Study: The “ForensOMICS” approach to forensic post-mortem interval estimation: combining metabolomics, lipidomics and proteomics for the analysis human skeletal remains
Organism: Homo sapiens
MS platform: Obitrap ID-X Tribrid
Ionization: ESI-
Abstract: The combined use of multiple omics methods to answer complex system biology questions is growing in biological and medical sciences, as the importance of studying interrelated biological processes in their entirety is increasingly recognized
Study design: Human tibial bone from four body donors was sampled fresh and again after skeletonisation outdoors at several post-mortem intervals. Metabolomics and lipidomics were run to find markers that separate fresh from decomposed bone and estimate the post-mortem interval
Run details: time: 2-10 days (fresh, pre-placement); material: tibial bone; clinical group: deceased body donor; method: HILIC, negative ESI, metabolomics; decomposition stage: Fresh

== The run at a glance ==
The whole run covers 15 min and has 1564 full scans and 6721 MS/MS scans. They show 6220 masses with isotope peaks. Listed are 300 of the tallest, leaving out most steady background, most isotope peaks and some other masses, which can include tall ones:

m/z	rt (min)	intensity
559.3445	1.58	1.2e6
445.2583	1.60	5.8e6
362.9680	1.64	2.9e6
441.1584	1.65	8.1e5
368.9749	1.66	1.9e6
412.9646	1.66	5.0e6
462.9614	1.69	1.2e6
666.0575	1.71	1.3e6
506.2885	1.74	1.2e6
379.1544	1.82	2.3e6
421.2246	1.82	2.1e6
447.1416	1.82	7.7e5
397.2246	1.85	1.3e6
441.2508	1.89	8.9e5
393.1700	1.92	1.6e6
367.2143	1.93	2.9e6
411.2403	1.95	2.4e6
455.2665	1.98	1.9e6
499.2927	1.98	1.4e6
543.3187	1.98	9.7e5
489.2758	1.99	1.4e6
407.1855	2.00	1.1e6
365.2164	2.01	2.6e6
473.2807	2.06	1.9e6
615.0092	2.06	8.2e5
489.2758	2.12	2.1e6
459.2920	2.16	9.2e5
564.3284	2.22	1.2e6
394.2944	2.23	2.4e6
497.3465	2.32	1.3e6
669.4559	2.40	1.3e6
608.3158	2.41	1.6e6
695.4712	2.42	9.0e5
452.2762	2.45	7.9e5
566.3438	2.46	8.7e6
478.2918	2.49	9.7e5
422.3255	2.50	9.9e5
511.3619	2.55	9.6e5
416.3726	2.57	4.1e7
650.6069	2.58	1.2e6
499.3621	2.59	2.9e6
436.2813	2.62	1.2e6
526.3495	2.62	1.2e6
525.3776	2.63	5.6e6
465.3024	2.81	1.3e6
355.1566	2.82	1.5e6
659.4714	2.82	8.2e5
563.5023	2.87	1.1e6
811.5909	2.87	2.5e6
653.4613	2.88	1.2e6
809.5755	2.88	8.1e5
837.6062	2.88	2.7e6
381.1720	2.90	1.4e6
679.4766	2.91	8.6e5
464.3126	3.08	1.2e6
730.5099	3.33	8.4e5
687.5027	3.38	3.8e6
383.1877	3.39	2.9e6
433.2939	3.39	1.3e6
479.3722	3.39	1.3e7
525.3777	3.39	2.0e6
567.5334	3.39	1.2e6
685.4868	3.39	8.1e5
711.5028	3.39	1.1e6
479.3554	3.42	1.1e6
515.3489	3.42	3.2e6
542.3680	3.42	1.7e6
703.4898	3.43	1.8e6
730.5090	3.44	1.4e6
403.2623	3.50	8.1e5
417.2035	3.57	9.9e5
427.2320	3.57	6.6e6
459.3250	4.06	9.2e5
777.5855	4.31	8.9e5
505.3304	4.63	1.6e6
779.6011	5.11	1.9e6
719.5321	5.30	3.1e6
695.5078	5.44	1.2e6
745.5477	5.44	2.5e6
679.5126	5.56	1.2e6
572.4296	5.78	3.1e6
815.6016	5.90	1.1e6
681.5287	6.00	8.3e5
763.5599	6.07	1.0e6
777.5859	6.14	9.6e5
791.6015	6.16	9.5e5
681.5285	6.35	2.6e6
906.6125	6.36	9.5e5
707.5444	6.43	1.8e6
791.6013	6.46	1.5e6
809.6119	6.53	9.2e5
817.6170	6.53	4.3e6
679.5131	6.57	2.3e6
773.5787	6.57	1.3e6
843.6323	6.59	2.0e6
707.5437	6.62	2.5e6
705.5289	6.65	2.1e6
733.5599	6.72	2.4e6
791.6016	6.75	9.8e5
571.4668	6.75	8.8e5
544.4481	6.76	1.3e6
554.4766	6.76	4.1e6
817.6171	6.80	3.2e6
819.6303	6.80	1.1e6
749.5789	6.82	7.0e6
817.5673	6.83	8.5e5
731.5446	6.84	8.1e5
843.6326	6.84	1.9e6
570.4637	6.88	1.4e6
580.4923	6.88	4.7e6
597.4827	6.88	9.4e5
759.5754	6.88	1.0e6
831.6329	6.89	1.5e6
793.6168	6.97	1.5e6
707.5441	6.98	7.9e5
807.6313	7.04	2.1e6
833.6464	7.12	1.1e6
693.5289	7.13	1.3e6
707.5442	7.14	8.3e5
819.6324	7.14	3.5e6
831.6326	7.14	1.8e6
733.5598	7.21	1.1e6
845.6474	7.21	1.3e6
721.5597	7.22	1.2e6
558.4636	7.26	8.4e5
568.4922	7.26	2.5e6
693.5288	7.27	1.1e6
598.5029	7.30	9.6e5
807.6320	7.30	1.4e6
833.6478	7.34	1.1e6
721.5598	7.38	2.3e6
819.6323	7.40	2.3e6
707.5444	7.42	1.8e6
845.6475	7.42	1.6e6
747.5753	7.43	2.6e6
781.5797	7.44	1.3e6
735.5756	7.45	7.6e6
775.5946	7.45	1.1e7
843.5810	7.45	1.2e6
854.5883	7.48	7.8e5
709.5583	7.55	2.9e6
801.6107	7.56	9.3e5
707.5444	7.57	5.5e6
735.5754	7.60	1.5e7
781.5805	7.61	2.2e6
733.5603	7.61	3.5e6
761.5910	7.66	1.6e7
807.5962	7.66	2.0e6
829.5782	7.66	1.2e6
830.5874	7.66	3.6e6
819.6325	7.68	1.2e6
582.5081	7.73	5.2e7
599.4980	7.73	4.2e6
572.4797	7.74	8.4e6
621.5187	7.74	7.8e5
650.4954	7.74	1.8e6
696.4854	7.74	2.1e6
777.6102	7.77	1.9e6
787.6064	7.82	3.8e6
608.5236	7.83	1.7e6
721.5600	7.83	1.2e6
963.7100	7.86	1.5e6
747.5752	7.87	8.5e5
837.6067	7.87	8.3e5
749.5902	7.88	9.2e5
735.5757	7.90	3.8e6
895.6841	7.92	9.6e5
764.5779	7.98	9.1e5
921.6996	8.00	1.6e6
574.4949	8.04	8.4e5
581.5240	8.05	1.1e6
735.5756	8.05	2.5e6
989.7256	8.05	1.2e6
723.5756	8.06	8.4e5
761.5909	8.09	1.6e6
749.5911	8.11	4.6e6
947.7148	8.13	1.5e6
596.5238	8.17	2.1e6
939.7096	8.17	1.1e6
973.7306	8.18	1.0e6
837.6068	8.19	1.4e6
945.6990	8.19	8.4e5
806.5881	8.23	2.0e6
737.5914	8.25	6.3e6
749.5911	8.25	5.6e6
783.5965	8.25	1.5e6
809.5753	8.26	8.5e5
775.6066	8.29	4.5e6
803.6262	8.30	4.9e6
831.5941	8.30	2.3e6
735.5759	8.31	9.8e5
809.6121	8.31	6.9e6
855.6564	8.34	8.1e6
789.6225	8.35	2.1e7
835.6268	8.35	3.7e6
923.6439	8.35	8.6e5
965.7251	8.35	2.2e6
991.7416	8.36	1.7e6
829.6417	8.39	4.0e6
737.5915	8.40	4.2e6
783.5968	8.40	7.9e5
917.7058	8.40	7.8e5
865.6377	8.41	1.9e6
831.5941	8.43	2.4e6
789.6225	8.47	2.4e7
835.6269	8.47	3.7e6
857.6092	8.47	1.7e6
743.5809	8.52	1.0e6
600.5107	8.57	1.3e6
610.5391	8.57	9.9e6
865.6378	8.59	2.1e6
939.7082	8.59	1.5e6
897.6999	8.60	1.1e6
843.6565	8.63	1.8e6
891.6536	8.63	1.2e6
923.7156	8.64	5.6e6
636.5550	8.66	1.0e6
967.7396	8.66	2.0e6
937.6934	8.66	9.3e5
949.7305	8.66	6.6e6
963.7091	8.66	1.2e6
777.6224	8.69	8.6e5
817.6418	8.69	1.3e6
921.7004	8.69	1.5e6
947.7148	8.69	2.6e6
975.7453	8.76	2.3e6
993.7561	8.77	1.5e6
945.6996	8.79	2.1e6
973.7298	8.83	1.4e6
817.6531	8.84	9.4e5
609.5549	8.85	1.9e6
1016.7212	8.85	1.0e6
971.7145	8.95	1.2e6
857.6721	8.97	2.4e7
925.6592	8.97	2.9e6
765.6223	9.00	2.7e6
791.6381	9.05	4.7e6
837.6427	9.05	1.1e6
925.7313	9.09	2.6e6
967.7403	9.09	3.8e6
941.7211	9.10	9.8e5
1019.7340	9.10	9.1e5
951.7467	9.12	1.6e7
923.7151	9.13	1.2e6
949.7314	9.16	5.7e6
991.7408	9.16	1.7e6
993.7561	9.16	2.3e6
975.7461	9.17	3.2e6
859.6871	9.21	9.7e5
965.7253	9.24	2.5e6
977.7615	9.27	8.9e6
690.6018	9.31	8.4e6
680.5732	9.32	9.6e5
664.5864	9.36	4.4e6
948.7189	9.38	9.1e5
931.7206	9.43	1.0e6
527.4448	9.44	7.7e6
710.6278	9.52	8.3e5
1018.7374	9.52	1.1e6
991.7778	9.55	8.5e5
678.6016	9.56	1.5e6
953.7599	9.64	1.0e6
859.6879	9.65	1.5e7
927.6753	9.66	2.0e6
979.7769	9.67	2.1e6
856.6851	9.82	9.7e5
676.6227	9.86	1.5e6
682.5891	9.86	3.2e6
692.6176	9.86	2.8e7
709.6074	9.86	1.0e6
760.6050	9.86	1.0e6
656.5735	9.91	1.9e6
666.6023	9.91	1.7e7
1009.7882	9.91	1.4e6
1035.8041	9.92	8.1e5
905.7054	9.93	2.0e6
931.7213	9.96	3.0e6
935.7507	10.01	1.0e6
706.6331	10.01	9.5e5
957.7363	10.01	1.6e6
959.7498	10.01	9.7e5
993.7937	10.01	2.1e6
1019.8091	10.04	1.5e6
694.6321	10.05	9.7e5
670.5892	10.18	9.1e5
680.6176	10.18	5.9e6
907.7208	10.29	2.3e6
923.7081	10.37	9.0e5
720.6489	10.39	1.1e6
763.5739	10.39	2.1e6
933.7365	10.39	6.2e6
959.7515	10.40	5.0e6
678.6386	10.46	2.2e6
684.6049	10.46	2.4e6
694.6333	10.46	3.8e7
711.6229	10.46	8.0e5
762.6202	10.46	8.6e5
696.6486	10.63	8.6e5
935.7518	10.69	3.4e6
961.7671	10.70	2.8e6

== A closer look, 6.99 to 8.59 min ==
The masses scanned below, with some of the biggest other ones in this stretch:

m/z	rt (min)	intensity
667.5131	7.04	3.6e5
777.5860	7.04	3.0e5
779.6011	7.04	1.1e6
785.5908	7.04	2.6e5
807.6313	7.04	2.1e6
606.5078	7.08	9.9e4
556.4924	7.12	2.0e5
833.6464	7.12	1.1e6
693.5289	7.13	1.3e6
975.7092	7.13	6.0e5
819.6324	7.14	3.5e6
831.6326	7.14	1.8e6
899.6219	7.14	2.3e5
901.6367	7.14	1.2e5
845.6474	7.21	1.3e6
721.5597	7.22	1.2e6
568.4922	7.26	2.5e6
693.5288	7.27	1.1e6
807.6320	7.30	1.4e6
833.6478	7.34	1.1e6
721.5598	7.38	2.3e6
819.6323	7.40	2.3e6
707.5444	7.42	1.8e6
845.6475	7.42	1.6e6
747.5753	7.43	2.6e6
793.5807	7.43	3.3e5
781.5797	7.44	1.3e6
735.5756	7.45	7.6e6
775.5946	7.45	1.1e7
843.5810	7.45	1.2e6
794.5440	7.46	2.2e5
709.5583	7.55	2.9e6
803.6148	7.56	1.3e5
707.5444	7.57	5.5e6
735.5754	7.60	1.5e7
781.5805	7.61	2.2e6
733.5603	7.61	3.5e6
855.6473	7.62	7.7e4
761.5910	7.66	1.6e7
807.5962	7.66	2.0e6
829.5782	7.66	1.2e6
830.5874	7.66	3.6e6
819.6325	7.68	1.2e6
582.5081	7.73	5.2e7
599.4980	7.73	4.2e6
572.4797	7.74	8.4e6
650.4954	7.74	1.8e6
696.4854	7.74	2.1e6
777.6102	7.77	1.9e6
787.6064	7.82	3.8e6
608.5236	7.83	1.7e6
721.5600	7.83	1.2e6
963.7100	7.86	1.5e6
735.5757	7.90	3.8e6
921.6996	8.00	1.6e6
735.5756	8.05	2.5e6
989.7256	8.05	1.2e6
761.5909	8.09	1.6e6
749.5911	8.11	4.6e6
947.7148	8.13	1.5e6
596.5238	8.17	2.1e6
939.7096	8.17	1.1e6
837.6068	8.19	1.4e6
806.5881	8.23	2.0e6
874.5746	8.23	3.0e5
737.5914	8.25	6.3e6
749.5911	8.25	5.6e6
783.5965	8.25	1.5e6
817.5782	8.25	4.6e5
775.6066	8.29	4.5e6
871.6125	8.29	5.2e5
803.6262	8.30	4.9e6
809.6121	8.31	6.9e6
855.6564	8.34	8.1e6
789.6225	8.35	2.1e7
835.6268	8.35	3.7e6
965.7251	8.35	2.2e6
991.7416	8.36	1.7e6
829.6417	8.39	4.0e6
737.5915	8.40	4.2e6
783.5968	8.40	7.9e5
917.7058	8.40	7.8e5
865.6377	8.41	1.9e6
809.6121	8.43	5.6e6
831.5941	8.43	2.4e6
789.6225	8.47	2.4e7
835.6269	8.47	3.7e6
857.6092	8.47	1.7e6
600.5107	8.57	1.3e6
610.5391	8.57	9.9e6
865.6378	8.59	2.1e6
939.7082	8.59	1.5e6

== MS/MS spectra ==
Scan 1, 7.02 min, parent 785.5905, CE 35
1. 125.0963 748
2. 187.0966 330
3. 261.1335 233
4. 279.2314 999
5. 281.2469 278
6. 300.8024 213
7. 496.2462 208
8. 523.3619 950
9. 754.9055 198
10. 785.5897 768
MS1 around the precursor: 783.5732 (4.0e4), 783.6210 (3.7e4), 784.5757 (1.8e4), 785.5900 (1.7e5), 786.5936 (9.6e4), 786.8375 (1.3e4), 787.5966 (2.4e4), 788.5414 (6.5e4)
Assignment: Tentative composition C48H81O8-.
Assigned peaks:
  m/z 125.0963 C8H13O-
  m/z 187.0966 C9H15O4-
  m/z 261.1335 C12H21O6-
  m/z 279.2314 C18H31O2-
  m/z 281.2469 C18H33O2-
  m/z 523.3619 C30H51O7-
  m/z 785.5897 C48H81O8- precursor

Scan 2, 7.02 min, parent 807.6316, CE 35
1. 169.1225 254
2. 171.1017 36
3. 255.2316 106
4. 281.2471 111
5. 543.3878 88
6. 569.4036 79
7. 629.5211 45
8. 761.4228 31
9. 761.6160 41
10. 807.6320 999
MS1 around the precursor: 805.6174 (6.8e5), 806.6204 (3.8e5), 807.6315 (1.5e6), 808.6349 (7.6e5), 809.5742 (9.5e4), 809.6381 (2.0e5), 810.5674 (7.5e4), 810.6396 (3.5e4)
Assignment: Tentative composition C48H87O9-.
Assigned peaks:
  m/z 169.1225 C10H17O2-
  m/z 171.1017 C9H15O3-
  m/z 255.2316 C16H31O2-
  m/z 281.2471 C18H33O2-
  m/z 543.3878 C30H55O8-
  m/z 569.4036 C32H57O8-
  m/z 807.6320 C48H87O9- precursor

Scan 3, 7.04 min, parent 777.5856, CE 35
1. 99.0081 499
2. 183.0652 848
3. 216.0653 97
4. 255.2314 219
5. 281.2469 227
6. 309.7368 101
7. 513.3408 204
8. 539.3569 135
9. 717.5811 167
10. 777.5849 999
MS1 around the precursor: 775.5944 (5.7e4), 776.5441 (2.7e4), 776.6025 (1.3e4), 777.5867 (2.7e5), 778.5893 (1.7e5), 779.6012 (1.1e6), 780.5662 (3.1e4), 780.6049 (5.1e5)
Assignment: Tentative composition C46H81O9-.
Assigned peaks:
  m/z 99.0081 C4H3O3-
  m/z 183.0652 C9H11O4-
  m/z 255.2314 C16H31O2-
  m/z 281.2469 C18H33O2-
  m/z 513.3408 C28H49O8-
  m/z 539.3569 C30H51O8-
  m/z 777.5849 C46H81O9- precursor

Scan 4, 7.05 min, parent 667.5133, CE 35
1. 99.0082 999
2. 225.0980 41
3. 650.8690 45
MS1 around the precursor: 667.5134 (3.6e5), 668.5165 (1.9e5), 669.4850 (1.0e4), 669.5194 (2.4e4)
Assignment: Tentative composition C39H71O8-. This ion alone may not settle the call.
Assigned peaks:
  m/z 99.0082 C4H3O3-
  m/z 225.0980 C8H17O7-

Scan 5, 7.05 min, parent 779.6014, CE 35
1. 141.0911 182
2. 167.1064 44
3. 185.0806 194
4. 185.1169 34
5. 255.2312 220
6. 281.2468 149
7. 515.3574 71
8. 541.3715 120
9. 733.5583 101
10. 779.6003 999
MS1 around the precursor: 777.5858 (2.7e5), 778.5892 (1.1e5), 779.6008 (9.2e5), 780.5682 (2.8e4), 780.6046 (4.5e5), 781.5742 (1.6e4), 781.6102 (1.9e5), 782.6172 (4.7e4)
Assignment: Tentative composition C46H83O9-.
Assigned peaks:
  m/z 141.0911 C8H13O2-
  m/z 167.1064 C10H15O2-
  m/z 185.0806 C9H13O4-
  m/z 185.1169 C10H17O3-
  m/z 255.2312 C16H31O2-
  m/z 281.2468 C18H33O2-
  m/z 515.3574 C28H51O8-
  m/z 541.3715 C30H53O8-
  m/z 733.5583 C44H77O8-
  m/z 779.6003 C46H83O9- precursor

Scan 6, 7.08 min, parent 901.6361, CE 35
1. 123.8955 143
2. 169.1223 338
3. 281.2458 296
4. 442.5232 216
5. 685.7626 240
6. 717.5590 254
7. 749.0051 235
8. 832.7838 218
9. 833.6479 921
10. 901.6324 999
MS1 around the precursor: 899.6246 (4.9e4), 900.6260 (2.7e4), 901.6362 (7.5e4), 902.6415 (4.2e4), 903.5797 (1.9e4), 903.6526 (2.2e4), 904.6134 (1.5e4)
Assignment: C51H90NaO11-; most likely C50H90O9 as [M-H+HCOONa]-. No structure assigned. This ion alone may not settle the call.
Assigned peaks:
  m/z 169.1223 C10H17O2-
  m/z 901.6324 C51H90NaO11- precursor

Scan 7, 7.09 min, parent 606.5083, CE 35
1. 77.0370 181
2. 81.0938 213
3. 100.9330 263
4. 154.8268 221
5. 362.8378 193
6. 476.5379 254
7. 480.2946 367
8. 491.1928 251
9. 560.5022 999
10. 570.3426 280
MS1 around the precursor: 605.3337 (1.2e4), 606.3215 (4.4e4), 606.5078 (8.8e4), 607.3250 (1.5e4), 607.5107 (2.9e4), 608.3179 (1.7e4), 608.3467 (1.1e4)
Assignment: Tentative composition C37H68NO5-. Some main peaks are unassigned, so the spectrum may be mixed.

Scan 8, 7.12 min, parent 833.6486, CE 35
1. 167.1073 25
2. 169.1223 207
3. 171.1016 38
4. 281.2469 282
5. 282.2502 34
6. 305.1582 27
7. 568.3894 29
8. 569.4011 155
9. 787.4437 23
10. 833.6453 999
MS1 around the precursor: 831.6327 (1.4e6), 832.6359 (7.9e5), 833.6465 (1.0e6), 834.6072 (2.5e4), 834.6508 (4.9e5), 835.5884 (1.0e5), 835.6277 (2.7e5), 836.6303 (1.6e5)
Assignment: Elutes with scan 6, and the two masses fit one molecule, C50H90O9, as [M-H+HCOONa]- there and [M-H]- here. The ion is then C50H89O9-.
Assigned peaks:
  m/z 167.1073 C10H15O2-
  m/z 169.1223 C10H17O2-
  m/z 171.1016 C9H15O3-
  m/z 281.2469 C18H33O2-
  m/z 305.1582 C14H25O7-
  m/z 569.4011 C32H57O8-
  m/z 833.6453 C50H89O9- precursor

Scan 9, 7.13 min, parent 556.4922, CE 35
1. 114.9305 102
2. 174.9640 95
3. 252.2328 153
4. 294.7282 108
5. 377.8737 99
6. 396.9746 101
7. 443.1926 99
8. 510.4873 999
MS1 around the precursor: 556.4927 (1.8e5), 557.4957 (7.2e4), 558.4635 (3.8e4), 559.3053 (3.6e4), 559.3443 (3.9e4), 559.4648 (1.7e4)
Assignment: Tentative composition C33H66NO5-.
Assigned peaks:
  m/z 252.2328 C16H30NO-
  m/z 510.4873 C32H64NO3-

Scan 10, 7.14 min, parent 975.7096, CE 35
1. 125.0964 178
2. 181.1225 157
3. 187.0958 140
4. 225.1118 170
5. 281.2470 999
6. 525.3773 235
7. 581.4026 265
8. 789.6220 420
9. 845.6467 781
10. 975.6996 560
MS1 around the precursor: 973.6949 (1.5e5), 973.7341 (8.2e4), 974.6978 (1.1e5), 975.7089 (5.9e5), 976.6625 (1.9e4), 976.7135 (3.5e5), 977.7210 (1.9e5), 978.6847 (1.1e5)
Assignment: Tentative composition C57H99O12-.
Assigned peaks:
  m/z 125.0964 C8H13O-
  m/z 181.1225 C11H17O2-
  m/z 187.0958 C9H15O4-
  m/z 225.1118 C12H17O4-
  m/z 281.2470 C18H33O2-
  m/z 581.4026 C33H57O8-
  m/z 789.6220 C48H85O8-
  m/z 845.6467 C51H89O9-
  m/z 975.6996 C57H99O12- precursor

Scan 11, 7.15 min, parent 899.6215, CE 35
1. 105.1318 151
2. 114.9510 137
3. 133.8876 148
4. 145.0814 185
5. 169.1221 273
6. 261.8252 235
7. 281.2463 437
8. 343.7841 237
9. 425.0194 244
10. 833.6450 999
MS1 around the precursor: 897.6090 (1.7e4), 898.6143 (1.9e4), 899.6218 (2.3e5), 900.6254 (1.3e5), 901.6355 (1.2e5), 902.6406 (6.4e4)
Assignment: Tentative composition C51H88NaO11-. This ion alone may not settle the call. Some main peaks are unassigned, so the spectrum may be mixed.

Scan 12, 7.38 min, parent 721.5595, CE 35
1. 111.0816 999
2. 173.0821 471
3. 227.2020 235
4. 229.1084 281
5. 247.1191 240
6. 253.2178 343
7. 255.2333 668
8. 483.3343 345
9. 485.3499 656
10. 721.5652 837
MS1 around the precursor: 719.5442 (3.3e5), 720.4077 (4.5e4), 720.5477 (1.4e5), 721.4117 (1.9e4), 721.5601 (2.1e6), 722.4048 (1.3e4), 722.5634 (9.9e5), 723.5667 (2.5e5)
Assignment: Tentative formulas, best first: C43H77O8- 0.62. If right, neutral C43H78O8, [M-H]-. Under C43H77O8-: assigned product ions: 485.3499 C27H49O7-, 483.3343 C27H47O7-, 255.2333 C16H31O2-, 253.2178 C16H29O2-, 247.1191 C11H19O6-, 229.1084 C11H17O5-, 227.2020 C14H27O2-, 173.0821 C8H13O4-, 111.0816 C7H11O-.

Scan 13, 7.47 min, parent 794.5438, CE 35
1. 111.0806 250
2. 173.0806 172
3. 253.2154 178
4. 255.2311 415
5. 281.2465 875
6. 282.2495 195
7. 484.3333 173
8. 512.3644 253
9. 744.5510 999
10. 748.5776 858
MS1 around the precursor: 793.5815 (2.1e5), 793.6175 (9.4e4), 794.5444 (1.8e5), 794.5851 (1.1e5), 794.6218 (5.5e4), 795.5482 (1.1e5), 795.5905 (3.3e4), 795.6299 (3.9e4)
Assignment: Tentative composition C42H82ClNO8P-.
Assigned peaks:
  m/z 111.0806 C7H11O-
  m/z 173.0806 C8H13O4-
  m/z 253.2154 C16H29O2-
  m/z 255.2311 C16H31O2-
  m/z 281.2465 C18H33O2-

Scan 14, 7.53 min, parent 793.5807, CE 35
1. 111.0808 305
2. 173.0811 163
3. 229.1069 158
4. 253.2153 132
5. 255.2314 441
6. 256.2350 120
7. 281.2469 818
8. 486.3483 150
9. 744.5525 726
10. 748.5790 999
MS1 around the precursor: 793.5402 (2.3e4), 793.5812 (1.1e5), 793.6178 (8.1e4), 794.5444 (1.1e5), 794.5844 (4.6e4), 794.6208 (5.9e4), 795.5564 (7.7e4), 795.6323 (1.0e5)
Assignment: Tentative composition C46H81O10-. Likely class: Glycerolipids. This ion alone may not settle the call.
Assigned peaks:
  m/z 111.0808 C7H11O-
  m/z 173.0811 C8H13O4-
  m/z 229.1069 C11H17O5-
  m/z 253.2153 C16H29O2-
  m/z 255.2314 C16H31O2-
  m/z 281.2469 C18H33O2-

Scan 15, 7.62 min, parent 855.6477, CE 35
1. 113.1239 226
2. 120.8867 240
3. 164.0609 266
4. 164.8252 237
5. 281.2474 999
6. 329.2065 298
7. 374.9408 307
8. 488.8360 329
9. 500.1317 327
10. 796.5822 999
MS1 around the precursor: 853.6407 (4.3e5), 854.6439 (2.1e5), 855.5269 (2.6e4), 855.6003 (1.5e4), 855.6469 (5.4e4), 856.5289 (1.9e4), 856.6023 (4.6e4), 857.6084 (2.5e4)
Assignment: Tentative composition C48H90N2O8P-. What was isolated is the M+2 isotope of that ion.

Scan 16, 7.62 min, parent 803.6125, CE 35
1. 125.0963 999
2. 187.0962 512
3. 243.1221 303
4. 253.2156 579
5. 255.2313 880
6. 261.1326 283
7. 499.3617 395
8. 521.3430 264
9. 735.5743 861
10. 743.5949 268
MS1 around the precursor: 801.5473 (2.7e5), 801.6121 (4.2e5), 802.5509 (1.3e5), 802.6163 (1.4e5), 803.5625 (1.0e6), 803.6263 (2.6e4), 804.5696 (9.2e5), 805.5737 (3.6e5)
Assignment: A weak lead: PE-Cer 40:2;O2, C42H83N2O6P, [M+CH3COO]-. What was isolated is the M+2 isotope of that ion. The spectrum may be mixed.

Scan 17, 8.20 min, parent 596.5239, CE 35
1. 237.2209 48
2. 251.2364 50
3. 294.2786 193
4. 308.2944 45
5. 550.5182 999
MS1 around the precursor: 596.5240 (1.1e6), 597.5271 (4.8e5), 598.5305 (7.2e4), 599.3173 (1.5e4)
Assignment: [M+HCOO]- of C35H69NO3. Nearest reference: Cer 35:1;O2; the fit is partial.
Assigned peaks:
  m/z 237.2209 C16H29O-
  m/z 251.2364 C17H31O-
  m/z 294.2786 C19H36NO-
  m/z 550.5182 C35H68NO3-

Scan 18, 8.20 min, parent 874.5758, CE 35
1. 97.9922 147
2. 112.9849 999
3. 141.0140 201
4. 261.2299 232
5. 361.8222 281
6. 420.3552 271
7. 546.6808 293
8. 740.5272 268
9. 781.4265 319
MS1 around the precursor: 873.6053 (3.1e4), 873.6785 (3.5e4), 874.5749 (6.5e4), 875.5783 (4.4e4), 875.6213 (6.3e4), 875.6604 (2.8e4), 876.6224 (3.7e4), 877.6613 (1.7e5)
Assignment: Ion formula C44H86NNaO12P-; adduct and structure open. This ion alone may not settle the call.
Assigned peaks:
  m/z 112.9849 C2H2NaO4-

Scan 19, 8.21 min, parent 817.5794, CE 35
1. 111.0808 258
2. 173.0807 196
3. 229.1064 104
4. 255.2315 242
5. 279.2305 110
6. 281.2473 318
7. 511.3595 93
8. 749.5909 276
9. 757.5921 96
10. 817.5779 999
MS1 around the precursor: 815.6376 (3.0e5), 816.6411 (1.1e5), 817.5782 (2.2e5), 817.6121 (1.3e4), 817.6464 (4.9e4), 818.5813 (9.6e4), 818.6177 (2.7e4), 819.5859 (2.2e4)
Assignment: C46H82NaO10-; most likely C45H82O8 as [M-H+HCOONa]-. No structure assigned. This ion alone may not settle the call.
Assigned peaks:
  m/z 111.0808 C7H11O-
  m/z 173.0807 C8H13O4-
  m/z 255.2315 C16H31O2-
  m/z 817.5779 C46H82NaO10- precursor

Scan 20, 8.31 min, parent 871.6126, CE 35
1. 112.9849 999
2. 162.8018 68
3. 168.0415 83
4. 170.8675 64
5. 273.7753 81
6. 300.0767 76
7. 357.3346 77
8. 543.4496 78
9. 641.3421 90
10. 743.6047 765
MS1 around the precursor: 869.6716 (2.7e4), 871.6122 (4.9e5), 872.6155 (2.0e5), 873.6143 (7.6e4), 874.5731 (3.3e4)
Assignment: Ion formula C45H89N2NaO10P-; adduct and structure open. This ion alone may not settle the call.
Assigned peaks:
  m/z 112.9849 C2H2NaO4-
  m/z 357.3346 C22H45O3-

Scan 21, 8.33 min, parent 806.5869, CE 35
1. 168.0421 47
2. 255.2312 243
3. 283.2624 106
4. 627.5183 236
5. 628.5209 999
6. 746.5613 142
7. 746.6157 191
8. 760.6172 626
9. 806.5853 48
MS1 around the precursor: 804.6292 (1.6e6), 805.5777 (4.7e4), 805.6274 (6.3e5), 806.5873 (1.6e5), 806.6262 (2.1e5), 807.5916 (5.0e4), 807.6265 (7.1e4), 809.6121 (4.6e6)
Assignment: Lipid PC 34:0 (C42H84NO8P, [M+HCOO]-); chains and positions are not fixed.
Assigned peaks:
  m/z 168.0421 C4H11NO4P-
  m/z 255.2312 C16H31O2-
  m/z 283.2624 C18H35O2-
  m/z 746.5613 C41H81NO8P-
  m/z 806.5853 C43H85NO10P- precursor

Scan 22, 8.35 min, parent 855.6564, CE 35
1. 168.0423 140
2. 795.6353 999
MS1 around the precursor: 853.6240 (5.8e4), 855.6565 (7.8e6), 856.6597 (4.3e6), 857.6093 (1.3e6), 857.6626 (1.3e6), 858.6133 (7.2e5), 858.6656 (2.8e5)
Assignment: Lipid SM 42:3;O2 (C47H91N2O6P, [M+HCOO]-); chains and positions are not fixed.
Assigned peaks:
  m/z 168.0423 C4H11NO4P-
  m/z 795.6353 C46H88N2O6P-

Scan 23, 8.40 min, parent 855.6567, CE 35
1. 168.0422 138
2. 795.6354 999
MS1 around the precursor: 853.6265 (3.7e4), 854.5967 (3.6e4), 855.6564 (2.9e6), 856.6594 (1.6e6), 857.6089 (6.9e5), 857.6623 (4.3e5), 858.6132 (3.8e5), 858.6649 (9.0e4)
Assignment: C48H92N2O8P-; most likely C47H91N2O6P as [M+HCOO]-. No structure assigned.
Assigned peaks:
  m/z 168.0422 C4H11NO4P-
  m/z 795.6354 C46H88N2O6P-

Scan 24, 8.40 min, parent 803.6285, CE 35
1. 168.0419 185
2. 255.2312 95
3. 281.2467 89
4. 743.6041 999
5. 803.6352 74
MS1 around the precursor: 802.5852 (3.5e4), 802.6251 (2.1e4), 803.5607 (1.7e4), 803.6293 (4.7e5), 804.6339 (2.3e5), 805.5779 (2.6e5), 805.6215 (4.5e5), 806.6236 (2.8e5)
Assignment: SM 38:1;O2, C43H87N2O6P, [M+HCOO]-; sphingomyelin by its class-specific fragments.
Assigned peaks:
  m/z 168.0419 C4H11NO4P-
  m/z 255.2312 C16H31O2-
  m/z 281.2467 C18H33O2-
  m/z 743.6041 C42H84N2O6P-

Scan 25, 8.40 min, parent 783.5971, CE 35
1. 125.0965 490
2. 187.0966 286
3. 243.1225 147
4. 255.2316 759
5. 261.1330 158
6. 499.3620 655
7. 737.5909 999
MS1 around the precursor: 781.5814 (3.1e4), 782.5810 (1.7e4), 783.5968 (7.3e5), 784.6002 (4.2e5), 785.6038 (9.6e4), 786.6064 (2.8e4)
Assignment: Ion formula C45H83O10-; adduct and structure open.
Assigned peaks:
  m/z 125.0965 C8H13O-
  m/z 187.0966 C9H15O4-
  m/z 243.1225 C12H19O5-
  m/z 255.2316 C16H31O2-
  m/z 261.1330 C12H21O6-
  m/z 499.3620 C28H51O7-
  m/z 737.5909 C44H81O8-

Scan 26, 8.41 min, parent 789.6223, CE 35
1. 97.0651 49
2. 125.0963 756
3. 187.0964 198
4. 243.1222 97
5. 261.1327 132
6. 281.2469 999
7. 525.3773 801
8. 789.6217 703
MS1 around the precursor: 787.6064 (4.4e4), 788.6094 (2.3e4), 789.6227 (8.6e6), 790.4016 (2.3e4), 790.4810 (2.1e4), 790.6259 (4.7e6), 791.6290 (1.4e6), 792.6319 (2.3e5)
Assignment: Tentative composition C48H85O8-.
Assigned peaks:
  m/z 97.0651 C6H9O-
  m/z 125.0963 C8H13O-
  m/z 187.0964 C9H15O4-
  m/z 243.1222 C12H19O5-
  m/z 261.1327 C12H21O6-
  m/z 281.2469 C18H33O2-
  m/z 525.3773 C30H53O7-
  m/z 789.6217 C48H85O8- precursor

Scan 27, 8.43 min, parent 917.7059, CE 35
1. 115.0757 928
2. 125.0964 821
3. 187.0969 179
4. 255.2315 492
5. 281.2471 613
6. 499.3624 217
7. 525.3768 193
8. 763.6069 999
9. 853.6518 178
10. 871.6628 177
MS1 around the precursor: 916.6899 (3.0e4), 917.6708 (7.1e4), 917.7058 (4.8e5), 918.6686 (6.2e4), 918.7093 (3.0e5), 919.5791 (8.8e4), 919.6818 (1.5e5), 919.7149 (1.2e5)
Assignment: Neutral losses: C2H6O to 871.6628.

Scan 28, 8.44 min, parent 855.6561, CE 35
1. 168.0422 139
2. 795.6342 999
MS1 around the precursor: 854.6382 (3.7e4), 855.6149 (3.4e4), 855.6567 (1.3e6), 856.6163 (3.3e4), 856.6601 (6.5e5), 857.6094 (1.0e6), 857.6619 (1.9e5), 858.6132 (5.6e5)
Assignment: C48H92N2O8P-; most likely C47H91N2O6P as [M+HCOO]-. No structure assigned.
Assigned peaks:
  m/z 168.0422 C4H11NO4P-
  m/z 795.6342 C46H88N2O6P-

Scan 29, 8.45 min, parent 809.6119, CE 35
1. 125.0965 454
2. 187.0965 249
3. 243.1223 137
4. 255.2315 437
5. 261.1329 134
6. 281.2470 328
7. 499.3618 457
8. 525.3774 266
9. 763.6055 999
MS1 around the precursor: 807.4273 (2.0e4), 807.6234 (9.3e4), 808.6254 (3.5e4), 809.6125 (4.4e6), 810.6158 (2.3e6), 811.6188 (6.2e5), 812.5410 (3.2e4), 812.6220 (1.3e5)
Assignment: Ion formula C47H85O10-; adduct and structure open.
Assigned peaks:
  m/z 125.0965 C8H13O-
  m/z 187.0965 C9H15O4-
  m/z 243.1223 C12H19O5-
  m/z 255.2315 C16H31O2-
  m/z 261.1329 C12H21O6-
  m/z 281.2470 C18H33O2-
  m/z 499.3618 C28H51O7-
  m/z 525.3774 C30H53O7-
  m/z 763.6055 C46H83O8-

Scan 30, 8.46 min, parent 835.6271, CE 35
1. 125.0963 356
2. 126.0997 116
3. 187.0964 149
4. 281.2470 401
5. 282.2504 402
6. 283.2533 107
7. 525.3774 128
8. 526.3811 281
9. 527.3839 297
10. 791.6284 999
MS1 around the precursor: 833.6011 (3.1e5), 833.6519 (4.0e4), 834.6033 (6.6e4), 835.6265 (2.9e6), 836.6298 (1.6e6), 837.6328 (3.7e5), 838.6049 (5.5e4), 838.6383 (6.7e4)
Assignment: Appears at about the same time as scan 26, and the two masses fit one molecule, C48H86O8, as [M-H]- there and [M+HCOO]- here. The ion is then C49H87O10-.
Assigned peaks:
  m/z 125.0963 C8H13O-
  m/z 187.0964 C9H15O4-
  m/z 281.2470 C18H33O2-
  m/z 525.3774 C30H53O7-
  m/z 791.6284 C48H87O8-

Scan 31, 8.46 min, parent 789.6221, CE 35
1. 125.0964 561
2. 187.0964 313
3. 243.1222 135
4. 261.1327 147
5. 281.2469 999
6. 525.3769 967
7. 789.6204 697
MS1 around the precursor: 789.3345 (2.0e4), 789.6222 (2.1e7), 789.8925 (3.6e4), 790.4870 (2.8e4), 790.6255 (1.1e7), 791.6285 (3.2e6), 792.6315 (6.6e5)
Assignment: Tentative composition C48H85O8-.
Assigned peaks:
  m/z 125.0964 C8H13O-
  m/z 187.0964 C9H15O4-
  m/z 243.1222 C12H19O5-
  m/z 261.1327 C12H21O6-
  m/z 281.2469 C18H33O2-
  m/z 525.3769 C30H53O7-
  m/z 789.6204 C48H85O8- precursor

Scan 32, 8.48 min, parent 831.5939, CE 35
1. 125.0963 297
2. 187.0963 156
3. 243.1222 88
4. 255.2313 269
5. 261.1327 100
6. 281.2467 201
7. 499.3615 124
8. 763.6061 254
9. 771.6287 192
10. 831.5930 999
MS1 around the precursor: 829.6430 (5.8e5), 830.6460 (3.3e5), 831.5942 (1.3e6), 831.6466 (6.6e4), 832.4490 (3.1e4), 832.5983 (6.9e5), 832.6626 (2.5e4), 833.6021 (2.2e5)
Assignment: Ion formula C47H84NaO10-; adduct and structure open. This ion alone may not settle the call.
Assigned peaks:
  m/z 125.0963 C8H13O-
  m/z 187.0963 C9H15O4-
  m/z 255.2313 C16H31O2-
  m/z 831.5930 C47H84NaO10- precursor

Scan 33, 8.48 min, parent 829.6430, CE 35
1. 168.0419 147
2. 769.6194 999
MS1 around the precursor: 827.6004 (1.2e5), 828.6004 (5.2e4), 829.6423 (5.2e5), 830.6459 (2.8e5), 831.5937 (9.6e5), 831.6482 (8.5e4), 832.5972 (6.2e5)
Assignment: Fragments are those of a sphingomyelin. Mass fits SM 40:2;O2, C45H89N2O6P, as [M+HCOO]-.
Assigned peaks:
  m/z 168.0419 C4H11NO4P-
  m/z 769.6194 C44H86N2O6P-

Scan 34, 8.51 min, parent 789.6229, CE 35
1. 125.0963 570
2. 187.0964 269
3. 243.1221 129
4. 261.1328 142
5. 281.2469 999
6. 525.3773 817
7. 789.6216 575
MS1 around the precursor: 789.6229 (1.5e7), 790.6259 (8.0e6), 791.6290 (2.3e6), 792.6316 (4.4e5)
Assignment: Tentative composition C48H85O8-.
Assigned peaks:
  m/z 125.0963 C8H13O-
  m/z 187.0964 C9H15O4-
  m/z 243.1221 C12H19O5-
  m/z 261.1328 C12H21O6-
  m/z 281.2469 C18H33O2-
  m/z 525.3773 C30H53O7-
  m/z 789.6216 C48H85O8- precursor

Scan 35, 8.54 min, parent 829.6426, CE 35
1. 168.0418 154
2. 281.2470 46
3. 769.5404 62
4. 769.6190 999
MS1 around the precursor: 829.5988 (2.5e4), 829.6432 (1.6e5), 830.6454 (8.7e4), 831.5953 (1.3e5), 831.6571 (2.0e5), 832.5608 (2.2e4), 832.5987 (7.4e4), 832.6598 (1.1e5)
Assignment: Fragments are those of a sphingomyelin. Mass fits SM 40:2;O2, C45H89N2O6P, as [M+HCOO]-.
Assigned peaks:
  m/z 168.0418 C4H11NO4P-
  m/z 281.2470 C18H33O2-
  m/z 769.6190 C44H86N2O6P-

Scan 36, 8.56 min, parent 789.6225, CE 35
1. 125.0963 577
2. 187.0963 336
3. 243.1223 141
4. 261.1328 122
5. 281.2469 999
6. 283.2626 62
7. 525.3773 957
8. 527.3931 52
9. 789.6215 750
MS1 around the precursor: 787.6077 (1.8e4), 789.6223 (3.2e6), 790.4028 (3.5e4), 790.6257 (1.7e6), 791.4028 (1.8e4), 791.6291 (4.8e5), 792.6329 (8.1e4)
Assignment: Tentative composition C48H85O8-.
Assigned peaks:
  m/z 125.0963 C8H13O-
  m/z 187.0963 C9H15O4-
  m/z 243.1223 C12H19O5-
  m/z 261.1328 C12H21O6-
  m/z 281.2469 C18H33O2-
  m/z 283.2626 C18H35O2-
  m/z 525.3773 C30H53O7-
  m/z 527.3931 C30H55O7-
  m/z 789.6215 C48H85O8- precursor

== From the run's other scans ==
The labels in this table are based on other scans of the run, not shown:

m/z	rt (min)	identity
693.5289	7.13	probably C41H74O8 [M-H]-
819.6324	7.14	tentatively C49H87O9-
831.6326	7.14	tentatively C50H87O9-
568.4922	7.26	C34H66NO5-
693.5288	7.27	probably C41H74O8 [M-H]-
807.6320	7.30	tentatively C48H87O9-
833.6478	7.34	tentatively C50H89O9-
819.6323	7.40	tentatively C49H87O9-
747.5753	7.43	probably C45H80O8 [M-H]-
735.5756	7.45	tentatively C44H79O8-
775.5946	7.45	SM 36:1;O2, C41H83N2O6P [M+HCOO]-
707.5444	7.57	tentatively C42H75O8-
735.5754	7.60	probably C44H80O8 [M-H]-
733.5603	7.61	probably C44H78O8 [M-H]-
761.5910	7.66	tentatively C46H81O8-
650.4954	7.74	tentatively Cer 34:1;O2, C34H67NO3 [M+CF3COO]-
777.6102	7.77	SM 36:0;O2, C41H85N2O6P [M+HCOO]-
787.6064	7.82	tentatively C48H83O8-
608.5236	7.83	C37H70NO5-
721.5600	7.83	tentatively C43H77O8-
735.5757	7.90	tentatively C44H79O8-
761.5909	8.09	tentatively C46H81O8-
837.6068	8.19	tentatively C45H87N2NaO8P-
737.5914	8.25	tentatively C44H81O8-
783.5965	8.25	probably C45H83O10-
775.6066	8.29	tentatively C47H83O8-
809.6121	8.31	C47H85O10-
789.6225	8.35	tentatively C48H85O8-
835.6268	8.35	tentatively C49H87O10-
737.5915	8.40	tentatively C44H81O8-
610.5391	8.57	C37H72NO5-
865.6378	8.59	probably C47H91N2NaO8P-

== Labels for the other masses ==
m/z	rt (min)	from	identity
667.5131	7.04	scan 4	tentatively C39H71O8-
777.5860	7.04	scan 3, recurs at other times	tentatively C46H81O9- (perhaps background, or a peak's tail)
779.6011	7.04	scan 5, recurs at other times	tentatively C46H83O9- (perhaps background, or a peak's tail)
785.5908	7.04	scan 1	tentatively C48H81O8-
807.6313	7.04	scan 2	tentatively C48H87O9-
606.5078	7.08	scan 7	tentatively C37H68NO5- (the spectrum may be mixed)
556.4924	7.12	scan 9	tentatively C33H66NO5-
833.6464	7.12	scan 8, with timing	probably [M-H]- of the molecule that gives 901.6367 (C50H90O9)
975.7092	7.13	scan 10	tentatively C57H99O12-
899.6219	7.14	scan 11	tentatively C51H88NaO11- (the spectrum may be mixed)
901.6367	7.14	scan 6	probably C50H90O9 [M-H+HCOONa]-
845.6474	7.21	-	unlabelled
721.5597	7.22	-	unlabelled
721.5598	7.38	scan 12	unlabelled
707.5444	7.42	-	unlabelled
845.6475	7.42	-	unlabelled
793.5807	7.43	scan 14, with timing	probably [M+HCOO]- of the molecule that gives 747.5753 (C45H80O8)
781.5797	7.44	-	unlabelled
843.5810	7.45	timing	probably [M+HCOO+HCOONa]- of the molecule that gives 775.5946 (SM 36:1;O2)
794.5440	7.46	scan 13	tentatively C42H82ClNO8P-
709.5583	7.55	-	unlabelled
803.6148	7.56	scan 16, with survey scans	probably an isotope peak of 801.6107
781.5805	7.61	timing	probably [M+HCOO]- of the molecule that gives 735.5754 (C44H80O8)
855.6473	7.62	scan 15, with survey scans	probably an isotope peak of 853.6404
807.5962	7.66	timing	probably [M+HCOO]- of the molecule that gives 761.5910 (tentatively C46H82O8)
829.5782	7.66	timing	probably [M-H+HCOONa]- of the molecule that gives 761.5910 (tentatively C46H82O8)
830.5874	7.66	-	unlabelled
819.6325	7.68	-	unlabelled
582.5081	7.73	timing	probably [M+HCOO]- of the molecule that gives 650.4954 (tentatively Cer 34:1;O2)
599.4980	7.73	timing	probably [M+NO3]- of the molecule that gives 650.4954 (tentatively Cer 34:1;O2)
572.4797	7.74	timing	probably [M+Cl]- of the molecule that gives 650.4954 (tentatively Cer 34:1;O2)
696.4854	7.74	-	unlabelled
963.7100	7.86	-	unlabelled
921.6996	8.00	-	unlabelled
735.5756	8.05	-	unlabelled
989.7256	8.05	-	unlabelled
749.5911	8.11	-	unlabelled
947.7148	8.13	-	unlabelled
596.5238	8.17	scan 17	tentatively Cer 35:1;O2 or an isomer, C35H69NO3 [M+HCOO]-
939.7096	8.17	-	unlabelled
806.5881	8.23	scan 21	PC 34:0, C42H84NO8P [M+HCOO]-
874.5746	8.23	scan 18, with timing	probably [M+HCOO+HCOONa]- of the molecule that gives 806.5881 (PC 34:0)
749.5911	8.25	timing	probably [M-H]- of the molecule that gives 817.5782 (C45H82O8)
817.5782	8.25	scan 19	probably C45H82O8 [M-H+HCOONa]-
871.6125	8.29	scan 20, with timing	probably [M+HCOO+HCOONa]- of the molecule that gives 803.6262 (SM 38:1;O2)
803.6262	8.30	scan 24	SM 38:1;O2, C43H87N2O6P [M+HCOO]-
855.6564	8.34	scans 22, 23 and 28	SM 42:3;O2, C47H91N2O6P [M+HCOO]-
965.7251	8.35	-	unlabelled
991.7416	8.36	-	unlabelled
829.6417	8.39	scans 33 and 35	SM 40:2;O2, C45H89N2O6P [M+HCOO]-
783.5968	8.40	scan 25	C45H83O10-
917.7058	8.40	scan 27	unlabelled
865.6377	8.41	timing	probably [M-H+CH3COONa]- of the molecule that gives 829.6417 (SM 40:2;O2)
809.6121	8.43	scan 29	C47H85O10-
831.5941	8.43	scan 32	probably C47H84NaO10-
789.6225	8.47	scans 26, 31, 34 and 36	tentatively C48H85O8-, which with 835.6269 and 857.6092 fits [M-H]- of C48H86O8
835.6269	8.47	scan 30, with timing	probably [M+HCOO]- of the molecule that gives 789.6225 (tentatively C48H86O8)
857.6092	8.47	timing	probably [M-H+HCOONa]- of the molecule that gives 789.6225 (tentatively C48H86O8)
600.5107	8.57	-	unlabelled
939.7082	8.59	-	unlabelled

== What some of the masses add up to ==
- At 7.14 min, 2 masses probably come from one molecule, C50H90O9: 901.6367 [M-H+HCOONa]- and 833.6464 [M-H]-.
- At 7.43 min, 2 masses probably come from one molecule, C45H80O8: 747.5753 [M-H]- and 793.5807 [M+HCOO]-.
- At 7.45 min, 2 masses probably come from one molecule, SM 36:1;O2 (C41H83N2O6P): 775.5946 [M+HCOO]- and 843.5810 [M+HCOO+HCOONa]-.
- At 7.60 min, 2 masses probably come from one molecule, C44H80O8: 735.5754 [M-H]- and 781.5805 [M+HCOO]-.
- At 7.66 min, 3 masses probably come from one molecule, C46H82O8: 761.5910 [M-H]-, 807.5962 [M+HCOO]- and 829.5782 [M-H+HCOONa]-.
- At 7.74 min, 4 masses probably come from one molecule, tentatively Cer 34:1;O2 (C34H67NO3): 650.4954 [M+CF3COO]-, 582.5081 [M+HCOO]-, 572.4797 [M+Cl]- and 599.4980 [M+NO3]-.
- At 8.23 min, 2 masses probably come from one molecule, PC 34:0 (C42H84NO8P): 806.5881 [M+HCOO]- and 874.5746 [M+HCOO+HCOONa]-.
- At 8.25 min, 2 masses probably come from one molecule, C45H82O8: 817.5782 [M-H+HCOONa]- and 749.5911 [M-H]-.
- At 8.30 min, 2 masses probably come from one molecule, SM 38:1;O2 (C43H87N2O6P): 803.6262 [M+HCOO]- and 871.6125 [M+HCOO+HCOONa]-.
- At 8.39 min, 2 masses probably come from one molecule, SM 40:2;O2 (C45H89N2O6P): 829.6417 [M+HCOO]- and 865.6377 [M-H+CH3COONa]-.
- At 8.47 min, 3 masses probably come from one molecule, C48H86O8: 789.6225 [M-H]-, 835.6269 [M+HCOO]- and 857.6092 [M-H+HCOONa]-.